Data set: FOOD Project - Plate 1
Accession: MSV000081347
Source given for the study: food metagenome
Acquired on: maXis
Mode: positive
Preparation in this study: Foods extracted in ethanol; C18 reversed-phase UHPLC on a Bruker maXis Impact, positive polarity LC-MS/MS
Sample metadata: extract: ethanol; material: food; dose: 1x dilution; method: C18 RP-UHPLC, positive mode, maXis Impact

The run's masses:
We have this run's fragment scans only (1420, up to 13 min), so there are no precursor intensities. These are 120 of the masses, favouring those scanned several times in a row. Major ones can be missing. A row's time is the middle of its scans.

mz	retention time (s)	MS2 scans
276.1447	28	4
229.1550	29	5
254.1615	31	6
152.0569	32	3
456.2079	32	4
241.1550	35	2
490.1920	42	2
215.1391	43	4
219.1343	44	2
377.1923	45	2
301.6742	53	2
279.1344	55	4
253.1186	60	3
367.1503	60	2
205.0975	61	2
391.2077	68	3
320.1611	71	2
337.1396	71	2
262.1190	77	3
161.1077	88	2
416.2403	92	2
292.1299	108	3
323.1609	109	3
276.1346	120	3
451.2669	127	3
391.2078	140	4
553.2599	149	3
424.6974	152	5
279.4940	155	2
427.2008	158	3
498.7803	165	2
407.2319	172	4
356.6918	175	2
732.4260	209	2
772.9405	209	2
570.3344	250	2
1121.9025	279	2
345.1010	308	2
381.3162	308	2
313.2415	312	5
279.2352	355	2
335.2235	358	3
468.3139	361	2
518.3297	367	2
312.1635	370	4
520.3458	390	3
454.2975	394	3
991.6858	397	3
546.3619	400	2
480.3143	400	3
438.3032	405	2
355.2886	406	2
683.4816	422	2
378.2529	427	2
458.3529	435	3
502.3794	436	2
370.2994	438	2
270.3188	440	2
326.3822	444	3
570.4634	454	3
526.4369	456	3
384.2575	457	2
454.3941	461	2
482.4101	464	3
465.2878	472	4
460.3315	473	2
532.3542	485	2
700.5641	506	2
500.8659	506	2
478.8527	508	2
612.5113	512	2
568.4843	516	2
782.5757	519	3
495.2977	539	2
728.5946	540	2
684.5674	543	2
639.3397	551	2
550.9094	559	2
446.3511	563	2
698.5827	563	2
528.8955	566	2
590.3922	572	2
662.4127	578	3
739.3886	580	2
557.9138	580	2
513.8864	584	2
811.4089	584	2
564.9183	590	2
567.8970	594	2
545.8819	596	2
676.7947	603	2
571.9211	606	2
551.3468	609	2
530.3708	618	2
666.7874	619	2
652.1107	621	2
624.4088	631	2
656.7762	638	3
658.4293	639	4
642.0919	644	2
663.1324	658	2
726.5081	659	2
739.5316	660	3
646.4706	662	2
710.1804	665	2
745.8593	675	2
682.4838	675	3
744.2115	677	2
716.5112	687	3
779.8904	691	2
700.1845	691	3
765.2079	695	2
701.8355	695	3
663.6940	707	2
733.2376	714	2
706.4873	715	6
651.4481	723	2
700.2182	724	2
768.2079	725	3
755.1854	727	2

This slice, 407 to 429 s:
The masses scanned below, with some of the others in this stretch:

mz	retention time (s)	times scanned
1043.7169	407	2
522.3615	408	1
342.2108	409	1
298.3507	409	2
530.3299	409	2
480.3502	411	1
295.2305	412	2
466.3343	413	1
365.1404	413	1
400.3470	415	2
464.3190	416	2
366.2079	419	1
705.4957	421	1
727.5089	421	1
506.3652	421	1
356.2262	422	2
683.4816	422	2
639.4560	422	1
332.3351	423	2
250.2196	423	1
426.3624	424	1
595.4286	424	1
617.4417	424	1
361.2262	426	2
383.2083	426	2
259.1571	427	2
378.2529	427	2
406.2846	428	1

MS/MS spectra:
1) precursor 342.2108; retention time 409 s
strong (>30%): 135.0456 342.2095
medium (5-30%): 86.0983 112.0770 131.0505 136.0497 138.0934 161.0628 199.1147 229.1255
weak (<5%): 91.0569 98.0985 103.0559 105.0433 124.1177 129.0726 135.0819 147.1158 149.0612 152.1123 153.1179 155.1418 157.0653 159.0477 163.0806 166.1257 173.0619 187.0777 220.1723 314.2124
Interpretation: Tentative formulas, best first: C18H32NO3S+ 0.65. If right, neutral C18H31NO3S, [M+H]+. If C18H32NO3S+: fragment formulas: 229.1255 C12H21O2S+, 199.1147 C11H19OS+, 161.0628 C7H13O2S+, 159.0477 C7H11O2S+, 157.0653 C11H9O+, 155.1418 C10H19O+, 135.0456 C8H7O2+, 131.0505 C9H7O+, 112.0770 C6H10NO+.

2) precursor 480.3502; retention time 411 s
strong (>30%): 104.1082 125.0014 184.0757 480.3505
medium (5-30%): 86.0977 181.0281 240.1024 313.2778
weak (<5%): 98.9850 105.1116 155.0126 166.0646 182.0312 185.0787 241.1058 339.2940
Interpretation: Ion C24H51NO6P+, likely [M+H]+ of C24H50NO6P; structure open.

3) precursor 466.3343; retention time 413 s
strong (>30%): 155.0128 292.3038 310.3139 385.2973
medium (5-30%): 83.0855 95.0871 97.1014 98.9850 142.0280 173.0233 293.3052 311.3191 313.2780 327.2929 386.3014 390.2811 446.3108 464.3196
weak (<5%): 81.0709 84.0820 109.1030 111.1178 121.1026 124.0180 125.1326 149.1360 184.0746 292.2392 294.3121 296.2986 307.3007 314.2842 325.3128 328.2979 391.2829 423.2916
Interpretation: Small ions: 97.1014 C7H13+, 95.0871 C7H11+, 83.0855 C6H11+.

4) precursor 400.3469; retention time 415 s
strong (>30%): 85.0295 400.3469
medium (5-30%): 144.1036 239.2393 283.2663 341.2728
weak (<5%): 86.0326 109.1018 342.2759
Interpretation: Neutral losses: C3H9N to 341.2728. Small ions: 85.0295 C4H5O2+.

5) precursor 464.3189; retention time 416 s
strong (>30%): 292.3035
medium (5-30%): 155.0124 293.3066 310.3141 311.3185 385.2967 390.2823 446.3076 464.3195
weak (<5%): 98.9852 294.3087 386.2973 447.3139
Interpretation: Composition C23H47NO6P+; not identified further.

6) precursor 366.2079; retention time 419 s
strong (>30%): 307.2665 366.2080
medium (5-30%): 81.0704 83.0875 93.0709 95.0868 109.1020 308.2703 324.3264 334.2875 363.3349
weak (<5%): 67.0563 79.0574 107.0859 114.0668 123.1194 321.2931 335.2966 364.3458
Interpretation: Best ion formula, uncertain: C21H29NNaO3+. Another ion of the same compound would help confirm this. Some main peaks are unassigned, so the spectrum may be mixed.

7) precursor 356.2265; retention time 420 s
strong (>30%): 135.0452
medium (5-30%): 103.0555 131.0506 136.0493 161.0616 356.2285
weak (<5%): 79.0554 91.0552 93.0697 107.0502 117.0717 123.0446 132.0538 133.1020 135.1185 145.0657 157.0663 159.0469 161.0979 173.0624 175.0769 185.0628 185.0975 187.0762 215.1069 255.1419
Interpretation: Best ion formula, uncertain: C19H34NO3S+.
Peak assignments: 103.0555: C8H7+; 131.0506: C9H7O+; 133.1020: C10H13+; 135.0452: C8H7O2+; 356.2285: precursor

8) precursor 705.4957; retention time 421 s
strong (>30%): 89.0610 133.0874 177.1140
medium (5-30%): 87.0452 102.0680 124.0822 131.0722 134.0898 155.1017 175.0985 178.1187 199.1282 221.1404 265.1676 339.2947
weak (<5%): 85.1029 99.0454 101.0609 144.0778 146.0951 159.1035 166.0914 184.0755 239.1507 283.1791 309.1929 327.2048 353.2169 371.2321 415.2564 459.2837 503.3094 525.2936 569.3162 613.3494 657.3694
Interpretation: Small ions: 89.0610 C4H9O2+, 87.0452 C4H7O2+. Commonly read as 89.0610 (polyethylene glycol unit), though other structures fit.

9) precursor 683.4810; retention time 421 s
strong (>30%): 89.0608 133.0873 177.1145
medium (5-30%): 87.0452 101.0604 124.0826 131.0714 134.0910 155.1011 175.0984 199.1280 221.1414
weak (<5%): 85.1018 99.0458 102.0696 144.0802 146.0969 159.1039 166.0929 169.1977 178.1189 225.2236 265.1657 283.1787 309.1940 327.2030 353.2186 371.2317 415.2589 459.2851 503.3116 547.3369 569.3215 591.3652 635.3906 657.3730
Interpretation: Small ions: 89.0608 C4H9O2+, 87.0452 C4H7O2+. Commonly read as 89.0608 (polyethylene glycol unit), though other structures fit.

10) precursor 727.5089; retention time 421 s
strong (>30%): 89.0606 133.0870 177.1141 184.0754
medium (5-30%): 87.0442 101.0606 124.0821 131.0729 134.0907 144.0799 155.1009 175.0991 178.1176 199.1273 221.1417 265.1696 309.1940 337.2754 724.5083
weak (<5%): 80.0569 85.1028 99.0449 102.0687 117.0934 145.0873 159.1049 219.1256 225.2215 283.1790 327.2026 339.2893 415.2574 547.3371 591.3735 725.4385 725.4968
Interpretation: Small ions: 89.0606 C4H9O2+, 87.0442 C4H7O2+. Commonly read as 89.0606 (polyethylene glycol unit), though other structures fit.

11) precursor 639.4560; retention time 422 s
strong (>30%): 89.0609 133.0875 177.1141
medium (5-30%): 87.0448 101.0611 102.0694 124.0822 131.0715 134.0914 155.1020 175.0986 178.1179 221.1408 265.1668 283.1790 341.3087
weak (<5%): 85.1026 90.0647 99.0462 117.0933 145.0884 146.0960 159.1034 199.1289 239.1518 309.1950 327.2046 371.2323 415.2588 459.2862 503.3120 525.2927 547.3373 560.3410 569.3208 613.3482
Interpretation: Small ions: 101.0611 C5H9O2+, 89.0609 C4H9O2+, 87.0448 C4H7O2+. Commonly read as 89.0609 (polyethylene glycol unit), though other structures fit.

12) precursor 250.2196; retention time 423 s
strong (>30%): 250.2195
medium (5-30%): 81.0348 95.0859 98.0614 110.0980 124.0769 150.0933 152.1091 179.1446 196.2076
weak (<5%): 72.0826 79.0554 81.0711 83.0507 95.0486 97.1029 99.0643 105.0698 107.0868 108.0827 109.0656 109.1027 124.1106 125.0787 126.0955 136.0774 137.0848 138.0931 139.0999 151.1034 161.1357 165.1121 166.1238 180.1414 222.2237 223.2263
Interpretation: Neutral losses: CO to 222.2237. Small ions: 124.0769 C7H10NO+, 110.0980 C7H12N+, 109.1027 C8H13+, 107.0868 C8H11+, 98.0614 C5H8NO+, 83.0507 C5H7O+, 81.0711 C6H9+, 81.0348 C5H5O+, 79.0554 C6H7+.

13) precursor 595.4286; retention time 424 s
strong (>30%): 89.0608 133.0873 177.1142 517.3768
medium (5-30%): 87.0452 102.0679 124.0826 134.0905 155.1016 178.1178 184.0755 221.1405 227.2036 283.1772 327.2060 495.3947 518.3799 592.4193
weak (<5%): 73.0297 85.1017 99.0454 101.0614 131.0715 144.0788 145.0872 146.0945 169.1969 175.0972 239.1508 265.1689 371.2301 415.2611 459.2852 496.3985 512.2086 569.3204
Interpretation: Small ions: 89.0608 C4H9O2+, 87.0452 C4H7O2+. Commonly read as 89.0608 (polyethylene glycol unit), though other structures fit.

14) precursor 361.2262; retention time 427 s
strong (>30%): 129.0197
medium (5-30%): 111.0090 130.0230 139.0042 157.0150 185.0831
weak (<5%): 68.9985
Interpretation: Likely Tributyl citrate, CCCCOC(=O)CC(O)(CC(=O)OCCCC)C(=O)OCCCC (C18H32O7, [M+H]+). Likely class: Carboxylic acids and derivatives.
Candidates for C18H32O7 [M+H]+, with the chance of each: Tributyl citrate, CCCCOC(=O)CC(O)(CC(=O)OCCCC)C(=O)OCCCC: 80%; tris(2-methylpropyl) 2-hydroxypropane-1,2,3-tricarboxylate, CC(C)COC(=O)CC(O)(CC(=O)OCC(C)C)C(=O)OCC(C)C: 5%; other: 15%
Peak assignments: 111.0090: C5H3O3+; 129.0197: C5H5O4+

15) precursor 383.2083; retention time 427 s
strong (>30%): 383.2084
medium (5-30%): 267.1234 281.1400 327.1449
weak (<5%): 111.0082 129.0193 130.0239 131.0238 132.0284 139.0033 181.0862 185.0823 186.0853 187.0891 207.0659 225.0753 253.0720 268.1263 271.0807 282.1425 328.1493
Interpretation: Comes out with scan 14, and together they fit one molecule, C18H32O7, as [M+H]+ there and [M+Na]+ here. [M+Na]+ of C18H32O7; best candidate, uncertain: Tributyl citrate, CCCCOC(=O)CC(O)(CC(=O)OCCCC)C(=O)OCCCC. Another ion of the same compound would help confirm this.
Peak assignments: 111.0082: C5H3O3+; 129.0193: C5H5O4+; 185.0823: C9H13O4+; 207.0659: C11H11O4+; 225.0753: C9H14NaO5+; 271.0807: C10H16NaO7+; 281.1400: C15H21O5+; 327.1449: C14H24NaO7+ loss of C4H8; 383.2084: precursor

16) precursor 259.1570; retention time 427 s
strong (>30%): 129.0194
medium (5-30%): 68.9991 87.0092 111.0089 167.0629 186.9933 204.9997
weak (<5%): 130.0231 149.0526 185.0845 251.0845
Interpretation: Small ions: 87.0092 C3H3O3+.

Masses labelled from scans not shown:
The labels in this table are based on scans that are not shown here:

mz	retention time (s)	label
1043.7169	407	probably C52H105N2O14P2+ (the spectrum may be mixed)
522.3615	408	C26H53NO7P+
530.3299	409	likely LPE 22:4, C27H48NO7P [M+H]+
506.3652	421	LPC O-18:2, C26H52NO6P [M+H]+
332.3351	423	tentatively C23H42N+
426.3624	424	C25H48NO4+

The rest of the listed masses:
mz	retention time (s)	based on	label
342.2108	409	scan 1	unassigned
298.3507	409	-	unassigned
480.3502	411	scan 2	probably C24H50NO6P [M+H]+
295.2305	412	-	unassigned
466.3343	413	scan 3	unassigned
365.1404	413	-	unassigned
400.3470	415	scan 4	unassigned
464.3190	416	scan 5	probably C23H47NO6P+
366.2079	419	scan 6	tentatively C21H29NNaO3+ (the spectrum may be mixed)
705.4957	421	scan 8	unassigned
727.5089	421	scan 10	unassigned
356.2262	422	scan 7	tentatively C19H34NO3S+
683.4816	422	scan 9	unassigned
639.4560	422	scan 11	unassigned
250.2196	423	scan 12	unassigned
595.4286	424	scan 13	unassigned
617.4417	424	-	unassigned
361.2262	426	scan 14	likely Tributyl citrate, C18H32O7 [M+H]+, usually a lab contaminant
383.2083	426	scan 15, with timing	probably [M+Na]+ of the molecule that gives 361.2262 (likely Tributyl citrate), usually a lab contaminant
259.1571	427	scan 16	unassigned
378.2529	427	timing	probably [M+NH4]+ of the molecule that gives 361.2262 (likely Tributyl citrate), usually a lab contaminant
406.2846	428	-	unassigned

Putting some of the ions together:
- At 426 s, 3 masses probably come from one molecule, likely Tributyl citrate (C18H32O7), usually a lab contaminant: 361.2262 [M+H]+, 383.2083 [M+Na]+ and 378.2529 [M+NH4]+.